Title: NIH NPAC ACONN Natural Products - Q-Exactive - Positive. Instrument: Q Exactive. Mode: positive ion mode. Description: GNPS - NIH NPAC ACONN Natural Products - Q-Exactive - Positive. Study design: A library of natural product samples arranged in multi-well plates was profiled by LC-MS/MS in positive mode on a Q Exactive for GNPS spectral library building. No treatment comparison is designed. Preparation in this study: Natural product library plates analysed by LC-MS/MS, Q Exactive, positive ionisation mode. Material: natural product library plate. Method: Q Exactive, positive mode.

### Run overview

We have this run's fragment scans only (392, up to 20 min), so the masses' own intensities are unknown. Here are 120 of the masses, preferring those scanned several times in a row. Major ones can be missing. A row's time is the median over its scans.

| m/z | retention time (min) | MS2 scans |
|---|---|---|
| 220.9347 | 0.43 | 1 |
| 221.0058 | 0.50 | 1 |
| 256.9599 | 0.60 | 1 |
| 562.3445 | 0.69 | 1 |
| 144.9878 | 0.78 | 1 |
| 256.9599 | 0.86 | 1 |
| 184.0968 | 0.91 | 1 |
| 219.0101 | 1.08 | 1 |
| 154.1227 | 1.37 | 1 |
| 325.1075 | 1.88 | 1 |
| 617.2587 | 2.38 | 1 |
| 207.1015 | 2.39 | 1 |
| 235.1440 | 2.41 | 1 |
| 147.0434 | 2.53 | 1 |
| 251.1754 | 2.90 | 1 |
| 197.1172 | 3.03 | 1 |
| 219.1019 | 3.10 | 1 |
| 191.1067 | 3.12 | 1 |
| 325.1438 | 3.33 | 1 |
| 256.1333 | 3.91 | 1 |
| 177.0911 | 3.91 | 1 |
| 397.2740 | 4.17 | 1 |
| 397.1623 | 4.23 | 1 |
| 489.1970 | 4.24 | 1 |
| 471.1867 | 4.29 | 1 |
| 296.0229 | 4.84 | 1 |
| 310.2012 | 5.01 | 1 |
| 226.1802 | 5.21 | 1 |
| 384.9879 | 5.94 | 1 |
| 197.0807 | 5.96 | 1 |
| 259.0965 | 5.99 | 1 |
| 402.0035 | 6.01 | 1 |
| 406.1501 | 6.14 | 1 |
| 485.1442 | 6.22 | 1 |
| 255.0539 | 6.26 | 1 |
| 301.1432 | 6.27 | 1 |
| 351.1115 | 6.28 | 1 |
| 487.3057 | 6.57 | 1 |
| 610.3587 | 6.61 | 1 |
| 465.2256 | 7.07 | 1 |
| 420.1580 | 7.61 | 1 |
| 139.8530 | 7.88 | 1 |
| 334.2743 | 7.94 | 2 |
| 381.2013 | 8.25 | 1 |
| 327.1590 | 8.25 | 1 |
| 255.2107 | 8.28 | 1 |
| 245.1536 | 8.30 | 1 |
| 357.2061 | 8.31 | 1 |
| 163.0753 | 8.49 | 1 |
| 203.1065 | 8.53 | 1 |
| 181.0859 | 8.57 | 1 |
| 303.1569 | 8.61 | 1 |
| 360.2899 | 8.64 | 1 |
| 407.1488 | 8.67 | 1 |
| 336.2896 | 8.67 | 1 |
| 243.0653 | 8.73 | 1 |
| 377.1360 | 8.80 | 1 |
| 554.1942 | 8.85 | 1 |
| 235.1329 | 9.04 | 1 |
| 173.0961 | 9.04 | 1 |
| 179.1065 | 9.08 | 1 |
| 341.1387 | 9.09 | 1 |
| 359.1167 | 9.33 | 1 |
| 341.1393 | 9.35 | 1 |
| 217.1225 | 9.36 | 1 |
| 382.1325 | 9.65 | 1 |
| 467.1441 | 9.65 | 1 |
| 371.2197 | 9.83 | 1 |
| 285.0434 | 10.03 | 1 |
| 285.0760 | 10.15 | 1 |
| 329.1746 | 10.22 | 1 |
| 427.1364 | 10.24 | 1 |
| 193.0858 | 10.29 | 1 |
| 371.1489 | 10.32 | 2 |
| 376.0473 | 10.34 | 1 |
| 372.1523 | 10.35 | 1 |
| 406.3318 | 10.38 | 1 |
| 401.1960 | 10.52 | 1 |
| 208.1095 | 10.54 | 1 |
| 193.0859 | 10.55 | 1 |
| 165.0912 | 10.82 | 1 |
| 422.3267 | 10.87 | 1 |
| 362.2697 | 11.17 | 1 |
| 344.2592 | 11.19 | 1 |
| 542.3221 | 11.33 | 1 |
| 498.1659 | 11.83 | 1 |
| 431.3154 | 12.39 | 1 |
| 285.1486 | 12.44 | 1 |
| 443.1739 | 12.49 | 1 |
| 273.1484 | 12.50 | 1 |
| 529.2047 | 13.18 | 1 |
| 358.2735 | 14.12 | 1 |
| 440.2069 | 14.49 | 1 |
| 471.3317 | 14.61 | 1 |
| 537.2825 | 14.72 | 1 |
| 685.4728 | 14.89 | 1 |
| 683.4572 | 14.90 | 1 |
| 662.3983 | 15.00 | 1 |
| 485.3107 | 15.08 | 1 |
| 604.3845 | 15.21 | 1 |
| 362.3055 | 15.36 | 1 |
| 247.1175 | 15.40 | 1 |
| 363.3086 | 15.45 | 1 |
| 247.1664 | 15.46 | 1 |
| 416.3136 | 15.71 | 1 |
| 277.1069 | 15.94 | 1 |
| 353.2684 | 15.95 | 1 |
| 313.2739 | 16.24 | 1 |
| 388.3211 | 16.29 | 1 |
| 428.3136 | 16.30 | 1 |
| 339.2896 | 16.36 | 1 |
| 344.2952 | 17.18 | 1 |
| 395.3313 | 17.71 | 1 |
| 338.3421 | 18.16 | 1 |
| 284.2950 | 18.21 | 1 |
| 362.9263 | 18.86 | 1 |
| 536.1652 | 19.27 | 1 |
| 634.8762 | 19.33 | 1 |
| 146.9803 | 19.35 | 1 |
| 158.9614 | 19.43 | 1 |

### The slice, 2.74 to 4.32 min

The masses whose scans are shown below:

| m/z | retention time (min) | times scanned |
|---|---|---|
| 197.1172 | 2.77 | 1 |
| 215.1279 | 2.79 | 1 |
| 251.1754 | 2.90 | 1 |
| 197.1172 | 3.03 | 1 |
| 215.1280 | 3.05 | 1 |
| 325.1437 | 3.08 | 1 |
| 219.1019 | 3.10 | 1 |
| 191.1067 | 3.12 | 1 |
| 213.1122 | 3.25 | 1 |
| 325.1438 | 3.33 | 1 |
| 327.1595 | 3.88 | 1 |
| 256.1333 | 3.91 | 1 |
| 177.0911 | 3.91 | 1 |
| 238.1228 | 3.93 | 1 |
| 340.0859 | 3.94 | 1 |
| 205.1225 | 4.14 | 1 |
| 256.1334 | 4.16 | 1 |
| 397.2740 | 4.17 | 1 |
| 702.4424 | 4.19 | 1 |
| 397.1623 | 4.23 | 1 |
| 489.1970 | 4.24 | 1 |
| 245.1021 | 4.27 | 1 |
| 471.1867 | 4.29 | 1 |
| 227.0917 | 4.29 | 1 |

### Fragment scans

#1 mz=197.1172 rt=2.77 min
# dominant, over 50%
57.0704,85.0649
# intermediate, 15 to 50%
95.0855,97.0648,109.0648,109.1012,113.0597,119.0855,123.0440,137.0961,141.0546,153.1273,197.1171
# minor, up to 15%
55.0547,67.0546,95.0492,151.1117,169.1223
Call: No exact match. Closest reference: 2-((1S)-1-Hydroxypentyl)-4-methoxy-2,3-dihydropyran-6-one, CCCCC(O)C1CC(OC)=CC(=O)O1 ([M+H]+ 215.1278), shifted by -18.0106 (-H2O). (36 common, 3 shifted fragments) That gives C11H17O3+. Most simply water lost: an anhydro form, or an in-source dehydration ion of the same compound, position undetermined.
Peaks: 55.0547 C4H7+ (loss of C7H10O3); 57.0704 C4H9+ (loss of C7H8O3); 67.0546 C5H7+ (loss of C6H10O3); 85.0649 C5H9O+ (loss of C6H8O2); 95.0492 C6H7O+ (loss of C5H10O2); 95.0855 C7H11+ (loss of C4H6O3); 97.0648 C6H9O+ (loss of C5H8O2); 109.0648 C7H9O+ (loss of C4H8O2); 109.1012 C8H13+ (loss of C3H4O3); 113.0597 C6H9O2+ (loss of C5H8O); 119.0855 C9H11+ (loss of C2H6O3); 123.0440 C7H7O2+ (loss of C4H10O); 137.0961 C9H13O+ (loss of C2H4O2); 141.0546 C7H9O3+ (loss of C4H8); 151.1117 C10H15O+ (loss of CH2O2); 153.1273 C10H17O+ (loss of CO2); 169.1223 C10H17O2+ (loss of CO); 197.1171 precursor

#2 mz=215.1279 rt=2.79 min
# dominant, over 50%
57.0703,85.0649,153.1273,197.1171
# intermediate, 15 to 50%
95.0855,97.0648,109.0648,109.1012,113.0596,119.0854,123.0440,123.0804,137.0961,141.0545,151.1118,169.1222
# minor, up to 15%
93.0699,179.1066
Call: C11H19O4+; most likely C11H18O4 as [M+H]+. No structure assigned. Likely class: Pyrans.
Structure candidates for C11H18O4 [M+H]+, most likely first: 2-((1S)-1-Hydroxypentyl)-4-methoxy-2,3-dihydropyran-6-one, CCCCC(O)C1CC(OC)=CC(=O)O1 24%; COC1=C(C(O)C(C)(C)C)C(=O)OC1C 4%; COC1=CC(=O)OC(C(O)CC(C)C)C1 (in silico) 4%; not listed 68%
Peaks: 57.0703 C4H9+ (loss of C7H10O4); 85.0649 C5H9O+ (loss of C6H10O3); 93.0699 C7H9+ (loss of C4H10O4); 95.0855 C7H11+ (loss of C4H8O4); 97.0648 C6H9O+ (loss of C5H10O3); 109.0648 C7H9O+ (loss of C4H10O3); 109.1012 C8H13+ (loss of C3H6O4); 113.0596 C6H9O2+ (loss of C5H10O2); 119.0854 C9H11+; 123.0804 C8H11O+ (loss of C3H8O3); 137.0961 C9H13O+ (loss of C2H6O3); 141.0545 C7H9O3+ (loss of C4H10O); 151.1118 C10H15O+ (loss of CH2O2 + H2O); 153.1273 C10H17O+ (loss of CH2O3); 169.1222 C10H17O2+ (loss of CH2O2); 179.1066 C11H15O2+ (loss of 2 H2O); 197.1171 C11H17O3+ (loss of H2O)

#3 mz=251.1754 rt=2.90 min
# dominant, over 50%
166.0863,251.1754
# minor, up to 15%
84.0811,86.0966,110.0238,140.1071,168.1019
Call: C14H23N2O2+; most likely C14H22N2O2 as [M+H]+. No structure assigned.
Structure candidates for C14H22N2O2 [M+H]+, most likely first: 1,4-di(piperidin-1-yl)but-2-ene-1,4-dione, O=C(C=CC(=O)N1CCCCC1)N1CCCCC1 44%; 1,4-bis(2-methylpyrrolidin-1-yl)but-2-ene-1,4-dione, CC1CCCN1C(=O)C=CC(=O)N1CCCC1C 5%; not listed 51%
Peaks: 84.0811 C5H10N+ (loss of C9H13NO2); 86.0966 C5H12N+ (loss of C9H11NO2); 110.0238 C5H4NO2+ (loss of C9H19N); 140.1071 C8H14NO+ (loss of C6H9NO); 166.0863 C9H12NO2+ (loss of C5H11N); 168.1019 C9H14NO2+ (loss of C5H9N); 251.1754 precursor

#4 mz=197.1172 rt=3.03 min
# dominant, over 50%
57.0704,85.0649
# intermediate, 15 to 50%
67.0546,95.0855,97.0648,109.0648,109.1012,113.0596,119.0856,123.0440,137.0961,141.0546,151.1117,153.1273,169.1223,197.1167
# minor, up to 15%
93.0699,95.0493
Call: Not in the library, but it fragments like 2-((1S)-1-Hydroxypentyl)-4-methoxy-2,3-dihydropyran-6-one (CCCCC(O)C1CC(OC)=CC(=O)O1) offset by -18.0106 = -H2O. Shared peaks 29, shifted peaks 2. Ion formula C11H17O3+. Most simply water lost: an anhydro form, or an in-source dehydration ion of the same compound, position undetermined.
Peaks: 57.0704 C4H9+ (loss of C7H8O3); 67.0546 C5H7+ (loss of C6H10O3); 85.0649 C5H9O+ (loss of C6H8O2); 93.0699 C7H9+ (loss of C4H8O3); 95.0493 C6H7O+ (loss of C5H10O2); 95.0855 C7H11+ (loss of C4H6O3); 97.0648 C6H9O+ (loss of C5H8O2); 109.0648 C7H9O+ (loss of C4H8O2); 109.1012 C8H13+ (loss of C3H4O3); 113.0596 C6H9O2+ (loss of C5H8O); 119.0856 C9H11+ (loss of C2H6O3); 123.0440 C7H7O2+ (loss of C4H10O); 137.0961 C9H13O+ (loss of C2H4O2); 141.0546 C7H9O3+ (loss of C4H8); 151.1117 C10H15O+ (loss of CH2O2); 153.1273 C10H17O+ (loss of CO2); 169.1223 C10H17O2+ (loss of CO); 197.1167 precursor

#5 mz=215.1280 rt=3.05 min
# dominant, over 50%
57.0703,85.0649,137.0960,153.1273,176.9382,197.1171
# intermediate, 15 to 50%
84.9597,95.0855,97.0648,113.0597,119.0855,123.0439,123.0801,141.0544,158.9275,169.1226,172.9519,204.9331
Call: C11H19O4+; most likely C11H18O4 as [M+H]+. No structure assigned. Likely class: Pyrans.
Structure candidates for C11H18O4 [M+H]+, most likely first: 2-((1S)-1-Hydroxypentyl)-4-methoxy-2,3-dihydropyran-6-one, CCCCC(O)C1CC(OC)=CC(=O)O1 24%; COC1=C(C(O)C(C)(C)C)C(=O)OC1C 4%; COC1=CC(=O)OC(C(O)CC(C)C)C1 (in silico) 4%; not listed 68%
Peaks: 57.0703 C4H9+ (loss of C7H10O4); 85.0649 C5H9O+ (loss of C6H10O3); 95.0855 C7H11+ (loss of C4H8O4); 97.0648 C6H9O+ (loss of C5H10O3); 113.0597 C6H9O2+ (loss of C5H10O2); 119.0855 C9H11+; 123.0801 C8H11O+ (loss of C3H8O3); 137.0960 C9H13O+ (loss of C2H6O3); 141.0544 C7H9O3+ (loss of C4H10O); 153.1273 C10H17O+ (loss of CH2O3); 169.1226 C10H17O2+ (loss of CH2O2); 197.1171 C11H17O3+ (loss of H2O)

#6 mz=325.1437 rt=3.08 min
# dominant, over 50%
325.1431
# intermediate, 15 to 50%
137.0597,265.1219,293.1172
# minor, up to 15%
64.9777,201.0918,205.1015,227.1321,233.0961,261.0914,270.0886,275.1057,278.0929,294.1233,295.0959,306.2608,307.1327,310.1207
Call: Ion formula C20H21O4+; adduct and structure open.
Peaks: 137.0597 C8H9O2+ (loss of C12H12O2); 201.0918 C13H13O2+ (loss of C7H8O2); 205.1015 C16H13+ (loss of C4H8O4); 233.0961 C17H13O+ (loss of C3H8O3); 261.0914 C18H13O2+; 265.1219 C18H17O2+ (loss of C2H4O2); 275.1057 C19H15O2+; 278.0929 C18H14O3+•; 293.1172 C19H17O3+ (loss of CH4O); 295.0959 C18H15O4+ (loss of C2H6); 307.1327 C20H19O3+ (loss of H2O); 310.1207 C19H18O4+•; 325.1431 precursor

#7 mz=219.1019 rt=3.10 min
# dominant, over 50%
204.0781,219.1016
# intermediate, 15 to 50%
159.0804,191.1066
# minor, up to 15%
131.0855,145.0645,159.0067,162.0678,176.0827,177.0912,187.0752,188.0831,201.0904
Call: Ion formula C13H15O3+; adduct and structure open.
Peaks: 131.0855 C10H11+ (loss of C3H4O3); 145.0645 C10H9O+ (loss of C3H6O2); 159.0804 C11H11O+ (loss of C2H4O2); 177.0912 C11H13O2+ (loss of C2H2O); 187.0752 C12H11O2+ (loss of CH4O); 188.0831 C12H12O2+•; 191.1066 C12H15O2+ (loss of CO); 201.0904 C13H13O2+ (loss of H2O); 204.0781 C12H12O3+•; 219.1016 precursor

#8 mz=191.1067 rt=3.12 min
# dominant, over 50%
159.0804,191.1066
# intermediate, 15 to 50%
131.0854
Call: Ion formula C12H15O2+; adduct and structure open.
Peaks: 131.0854 C10H11+ (loss of C2H4O2); 159.0804 C11H11O+ (loss of CH4O); 191.1066 precursor

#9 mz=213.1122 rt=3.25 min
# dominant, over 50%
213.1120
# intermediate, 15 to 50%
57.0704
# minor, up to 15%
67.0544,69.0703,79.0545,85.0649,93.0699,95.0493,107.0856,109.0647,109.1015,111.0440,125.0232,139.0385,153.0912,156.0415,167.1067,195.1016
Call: C11H17O4+; most likely C11H16O4 as [M+H]+. No structure assigned. Likely class: Pyrans.
Structure candidates for C11H16O4 [M+H]+, most likely first: CCCCC(O)c1cc(OC)cc(=O)o1 45%; not listed 55%
Peaks: 57.0704 C4H9+ (loss of C7H8O4); 67.0544 C5H7+ (loss of C6H10O4); 69.0703 C5H9+ (loss of C6H8O4); 79.0545 C6H7+ (loss of C5H10O4); 85.0649 C5H9O+ (loss of C6H8O3); 93.0699 C7H9+ (loss of C4H8O4); 95.0493 C6H7O+ (loss of C5H10O3); 107.0856 C8H11+ (loss of C3H6O4); 109.0647 C7H9O+ (loss of C4H8O3); 109.1015 C8H13+ (loss of C3H4O4); 111.0440 C6H7O2+ (loss of C5H10O2); 125.0232 C6H5O3+ (loss of C5H12O); 139.0385 C7H7O3+ (loss of C4H10O); 153.0912 C9H13O2+ (loss of C2H4O2); 156.0415 C7H8O4+•; 167.1067 C10H15O2+ (loss of CH2O2); 195.1016 C11H15O3+ (loss of H2O); 213.1120 precursor

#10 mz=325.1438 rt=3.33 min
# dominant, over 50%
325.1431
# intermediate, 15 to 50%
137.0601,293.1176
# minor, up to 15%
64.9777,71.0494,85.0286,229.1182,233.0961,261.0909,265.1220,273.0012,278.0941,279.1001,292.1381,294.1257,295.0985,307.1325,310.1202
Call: Ion formula C20H21O4+; adduct and structure open.
Peaks: 71.0494 C4H7O+; 85.0286 C4H5O2+; 137.0601 C8H9O2+ (loss of C12H12O2); 233.0961 C17H13O+ (loss of C3H8O3); 261.0909 C18H13O2+; 265.1220 C18H17O2+ (loss of C2H4O2); 278.0941 C18H14O3+•; 293.1176 C19H17O3+ (loss of CH4O); 294.1257 C19H18O3+•; 307.1325 C20H19O3+ (loss of H2O); 310.1202 C19H18O4+•; 325.1431 precursor

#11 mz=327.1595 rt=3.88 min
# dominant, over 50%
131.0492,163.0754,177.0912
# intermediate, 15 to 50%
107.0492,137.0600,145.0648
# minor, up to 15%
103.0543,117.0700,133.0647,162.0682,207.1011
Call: Ion formula C20H23O4+; adduct and structure open.
Peaks: 103.0543 C8H7+; 107.0492 C7H7O+; 117.0700 C9H9+; 131.0492 C9H7O+ (loss of C11H16O3); 133.0647 C9H9O+ (loss of C11H14O3); 137.0600 C8H9O2+ (loss of C12H14O2); 145.0648 C10H9O+ (loss of C10H14O3); 163.0754 C10H11O2+ (loss of C10H12O2); 177.0912 C11H13O2+ (loss of C9H10O2); 207.1011 C12H15O3+ (loss of C8H8O)

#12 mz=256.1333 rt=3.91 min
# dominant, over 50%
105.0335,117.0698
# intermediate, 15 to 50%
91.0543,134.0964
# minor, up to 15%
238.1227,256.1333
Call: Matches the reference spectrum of N-Benzoyl-L-phenylalaninol. Formula C16H17NO2, ion [M+H]+, structure c1ccccc1C(=O)NC(CO)Cc1ccccc1.
Peaks: 91.0543 C7H7+ benzyl/tropylium; 105.0335 C7H5O+ benzoyl; 117.0698 C9H9+ (loss of C7H9NO2); 134.0964 C9H12N+ (loss of C7H6O2); 238.1227 C16H16NO+ (loss of H2O); 256.1333 precursor

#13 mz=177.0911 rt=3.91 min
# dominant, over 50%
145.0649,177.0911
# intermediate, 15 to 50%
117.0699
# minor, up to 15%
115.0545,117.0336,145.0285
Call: Ion formula C11H13O2+; adduct and structure open.
Peaks: 115.0545 C9H7+ (loss of C2H6O2); 117.0336 C8H5O+ (loss of C3H8O); 117.0699 C9H9+ (loss of C2H4O2); 145.0649 C10H9O+ (loss of CH4O); 177.0911 precursor

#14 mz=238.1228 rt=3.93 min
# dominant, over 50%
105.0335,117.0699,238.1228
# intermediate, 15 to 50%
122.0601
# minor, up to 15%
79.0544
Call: Appears at about the same time as scan 12, and together they fit one molecule, C16H17NO2, as [M+H]+ there and [M+H-H2O]+ here. Going by this scan only: [M+H]+ of C16H15NO; best candidate, uncertain: N-(2,3-dihydro-1H-inden-2-yl)benzamide, O=C(NC1Cc2ccccc2C1)c1ccccc1.
Structure candidates for C16H15NO [M+H]+, most likely first: N-(2,3-dihydro-1H-inden-2-yl)benzamide, O=C(NC1Cc2ccccc2C1)c1ccccc1 68%; not listed 32%
Peaks: 79.0544 C6H7+ (loss of C10H9NO); 105.0335 C7H5O+ (loss of C9H11N); 117.0699 C9H9+ (loss of C7H7NO); 122.0601 C7H8NO+ (loss of C9H8); 238.1228 precursor

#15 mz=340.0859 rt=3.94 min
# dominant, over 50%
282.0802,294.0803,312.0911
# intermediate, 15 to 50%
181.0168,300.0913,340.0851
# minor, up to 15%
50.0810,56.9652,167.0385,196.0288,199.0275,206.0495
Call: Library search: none. No formula scored well. Neutral losses: CO to 312.0911, CH2O2 to 294.0803.

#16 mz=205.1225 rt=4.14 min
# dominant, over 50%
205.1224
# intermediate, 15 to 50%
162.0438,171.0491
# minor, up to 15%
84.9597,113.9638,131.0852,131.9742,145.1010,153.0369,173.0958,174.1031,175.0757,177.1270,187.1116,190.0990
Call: Best ion formula, uncertain: C13H17O2+.

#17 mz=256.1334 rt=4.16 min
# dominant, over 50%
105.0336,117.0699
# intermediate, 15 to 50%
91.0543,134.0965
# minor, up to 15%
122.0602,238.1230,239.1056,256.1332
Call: N-Benzoyl-L-phenylalaninol, C16H17NO2, [M+H]+, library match (level 2). SMILES O=C(NC(CO)Cc1ccccc1)c1ccccc1.
Peaks: 91.0543 C7H7+ benzyl/tropylium; 105.0336 C7H5O+ benzoyl; 117.0699 C9H9+ (loss of C7H9NO2); 122.0602 C7H8NO+ (*NC(=O)c1ccccc1); 134.0965 C9H12N+ (loss of C7H6O2); 238.1230 C16H16NO+ (loss of H2O); 256.1332 precursor

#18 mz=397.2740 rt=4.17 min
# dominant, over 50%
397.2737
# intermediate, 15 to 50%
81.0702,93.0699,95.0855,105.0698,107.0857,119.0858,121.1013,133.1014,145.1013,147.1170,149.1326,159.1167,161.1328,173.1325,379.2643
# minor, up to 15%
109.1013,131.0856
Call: Ion formula C26H37O3+; adduct and structure open.
Peaks: 81.0702 C6H9+; 93.0699 C7H9+; 95.0855 C7H11+; 105.0698 C8H9+; 107.0857 C8H11+; 109.1013 C8H13+; 119.0858 C9H11+; 121.1013 C9H13+; 131.0856 C10H11+; 133.1014 C10H13+; 145.1013 C11H13+; 147.1170 C11H15+; 149.1326 C11H17+; 159.1167 C12H15+; 161.1328 C12H17+; 173.1325 C13H17+; 379.2643 C26H35O2+ (loss of H2O); 397.2737 precursor

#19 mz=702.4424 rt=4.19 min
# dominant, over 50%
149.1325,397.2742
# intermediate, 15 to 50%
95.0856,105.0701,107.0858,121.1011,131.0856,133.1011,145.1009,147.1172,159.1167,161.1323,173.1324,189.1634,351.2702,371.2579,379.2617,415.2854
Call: C36H60O12, [M+NH4]+, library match (level 2). SMILES CC(CC(O)C(O)C(C)(C)O)C1CCC2(C)C3CCC4C(C)(C(=O)OC5OC(CO)C(O)C(O)C5O)C(O)CC(O)C45CC35CCC12C Stereochemistry is not determined. Class: Lipids and lipid-like molecules / Prenol lipids.
Peaks: 95.0856 C7H11+; 105.0701 C8H9+; 107.0858 C8H11+; 121.1011 C9H13+; 131.0856 C10H11+; 133.1011 C10H13+; 145.1009 C11H13+; 147.1172 C11H15+; 149.1325 C11H17+; 159.1167 C12H15+; 161.1323 C12H17+; 173.1324 C13H17+; 189.1634 C14H21+; 371.2579 C24H35O3+

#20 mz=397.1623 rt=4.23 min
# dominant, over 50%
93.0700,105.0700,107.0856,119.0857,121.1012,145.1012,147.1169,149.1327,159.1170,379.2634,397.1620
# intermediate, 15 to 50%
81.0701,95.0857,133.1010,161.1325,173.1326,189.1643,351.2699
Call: Best ion formula, uncertain: C21H26NaO6+.
Peaks: 81.0701 C6H9+; 93.0700 C7H9+; 95.0857 C7H11+; 105.0700 C8H9+; 107.0856 C8H11+; 119.0857 C9H11+; 121.1012 C9H13+; 133.1010 C10H13+; 145.1012 C11H13+; 147.1169 C11H15+; 149.1327 C11H17+; 159.1170 C12H15+; 161.1325 C12H17+; 173.1326 C13H17+; 189.1643 C14H21+; 397.1620 precursor

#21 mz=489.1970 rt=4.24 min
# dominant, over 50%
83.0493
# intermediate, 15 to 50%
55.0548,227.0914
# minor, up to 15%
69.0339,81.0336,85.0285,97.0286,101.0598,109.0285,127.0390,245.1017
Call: Ion formula C22H33O12+; adduct and structure open.
Peaks: 55.0548 C4H7+; 69.0339 C4H5O+; 81.0336 C5H5O+; 83.0493 C5H7O+; 85.0285 C4H5O2+; 97.0286 C5H5O2+; 101.0598 C5H9O2+; 109.0285 C6H5O2+; 127.0390 C6H7O3+; 227.0914 C11H15O5+; 245.1017 C11H17O6+

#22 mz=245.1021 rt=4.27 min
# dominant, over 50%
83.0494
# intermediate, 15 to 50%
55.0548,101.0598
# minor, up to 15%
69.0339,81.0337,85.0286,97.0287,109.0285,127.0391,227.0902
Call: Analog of 2-methyl-3-[(2S,3R,4S,5S,6R)-3,4,5-trihydroxy-6-(hydroxymethyl)oxan-2-yl]oxypyran-4-one (Cc1occc(=O)c1OC1OC(CO)C(O)C(O)C1O); mass difference -43.9898, -CO2. (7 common, 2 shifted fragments) Formula C11H16O6, [M+H]+. Likely change: a carboxyl group missing. The formula is firmer than the structure.
Peaks: 69.0339 C4H5O+ (loss of C7H12O5); 81.0337 C5H5O+ (loss of C6H12O5); 83.0494 C5H7O+ (loss of C6H10O5); 85.0286 C4H5O2+ (loss of C7H12O4); 97.0287 C5H5O2+ (loss of C6H12O4); 101.0598 C5H9O2+ (loss of C6H8O4); 109.0285 C6H5O2+ (loss of C5H12O4); 127.0391 C6H7O3+ (loss of C5H10O3)

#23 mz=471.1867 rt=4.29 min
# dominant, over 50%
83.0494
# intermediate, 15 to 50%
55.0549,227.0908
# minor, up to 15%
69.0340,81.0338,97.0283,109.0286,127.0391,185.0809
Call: Ion formula C22H31O11+; adduct and structure open.
Peaks: 55.0549 C4H7+; 69.0340 C4H5O+; 81.0338 C5H5O+; 83.0494 C5H7O+; 97.0283 C5H5O2+; 109.0286 C6H5O2+; 127.0391 C6H7O3+; 185.0809 C9H13O4+; 227.0908 C11H15O5+

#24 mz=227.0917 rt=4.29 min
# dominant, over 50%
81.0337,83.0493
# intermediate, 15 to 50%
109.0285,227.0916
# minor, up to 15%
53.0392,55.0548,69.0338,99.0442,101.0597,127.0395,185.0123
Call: Comes out with scan 22, and together they fit one molecule, C11H16O6, as [M+H]+ there and [M+H-H2O]+ here. That would make the ion C11H15O5+.
Peaks: 53.0392 C4H5+ (loss of C7H10O5); 55.0548 C4H7+ (loss of C7H8O5); 69.0338 C4H5O+ (loss of C7H10O4); 81.0337 C5H5O+ (loss of C6H10O4); 83.0493 C5H7O+ (loss of C6H8O4); 99.0442 C5H7O2+ (loss of C6H8O3); 101.0597 C5H9O2+ (loss of C6H6O3); 109.0285 C6H5O2+ (loss of C5H10O3); 127.0395 C6H7O3+ (loss of C5H8O2); 227.0916 precursor

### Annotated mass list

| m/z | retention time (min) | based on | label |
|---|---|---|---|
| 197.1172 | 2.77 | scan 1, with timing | probably [M+H-H2O]+ of the molecule that gives 215.1279 (C11H18O4) |
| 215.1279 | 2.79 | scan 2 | probably C11H18O4 [M+H]+ |
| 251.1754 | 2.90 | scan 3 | probably C14H22N2O2 [M+H]+ |
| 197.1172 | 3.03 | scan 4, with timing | probably [M+H-H2O]+ of the molecule that gives 215.1280 (C11H18O4) |
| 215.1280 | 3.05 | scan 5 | probably C11H18O4 [M+H]+ |
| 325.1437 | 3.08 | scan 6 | C20H21O4+ |
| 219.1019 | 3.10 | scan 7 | C13H15O3+ |
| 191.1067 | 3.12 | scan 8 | C12H15O2+ |
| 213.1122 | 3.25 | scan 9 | probably C11H16O4 [M+H]+ |
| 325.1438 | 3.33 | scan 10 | C20H21O4+ |
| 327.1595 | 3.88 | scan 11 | C20H23O4+ |
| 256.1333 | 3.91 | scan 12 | putatively N-Benzoyl-L-phenylalaninol, C16H17NO2 [M+H]+ |
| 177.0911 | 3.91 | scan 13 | C11H13O2+ |
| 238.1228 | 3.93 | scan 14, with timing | tentatively N-(2,3-dihydro-1H-inden-2-yl)benzamide, C16H15NO [M+H]+, though it may just be [M+H-H2O]+ of the molecule that gives 256.1333 (putatively N-Benzoyl-L-phenylalaninol) |
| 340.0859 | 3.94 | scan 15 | unlabelled |
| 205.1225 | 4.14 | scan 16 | tentatively C13H17O2+ |
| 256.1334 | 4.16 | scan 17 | putatively N-Benzoyl-L-phenylalaninol, C16H17NO2 [M+H]+ |
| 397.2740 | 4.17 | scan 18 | C26H37O3+ |
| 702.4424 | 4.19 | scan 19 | putatively CC(CC(O)C(O)C(C)(C)O)C1CCC2(C)C3CCC4C(C)(C(=O)OC5OC(CO)C(O)C(O)C5O)C(O)CC(O)C45CC35CCC12C or an isomer, C36H60O12 [M+NH4]+ |
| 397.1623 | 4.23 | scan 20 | tentatively C21H26NaO6+ |
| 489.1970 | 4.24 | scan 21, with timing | probably [2M+H]+ of the molecule that gives 245.1021 (C11H16O6) |
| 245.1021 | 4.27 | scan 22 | probably C11H16O6 [M+H]+ |
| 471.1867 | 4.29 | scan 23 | C22H31O11+ |
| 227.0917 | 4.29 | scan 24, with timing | probably [M+H-H2O]+ of the molecule that gives 245.1021 (C11H16O6) |

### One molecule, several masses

- At 2.79 min, 2 masses probably come from one molecule, C11H18O4: 215.1279 [M+H]+ and 197.1172 [M+H-H2O]+.
- At 3.05 min, 2 masses probably come from one molecule, C11H18O4: 215.1280 [M+H]+ and 197.1172 [M+H-H2O]+.
- At 4.27 min, 3 masses probably come from one molecule, C11H16O6: 245.1021 [M+H]+, 227.0917 [M+H-H2O]+ and 489.1970 [2M+H]+.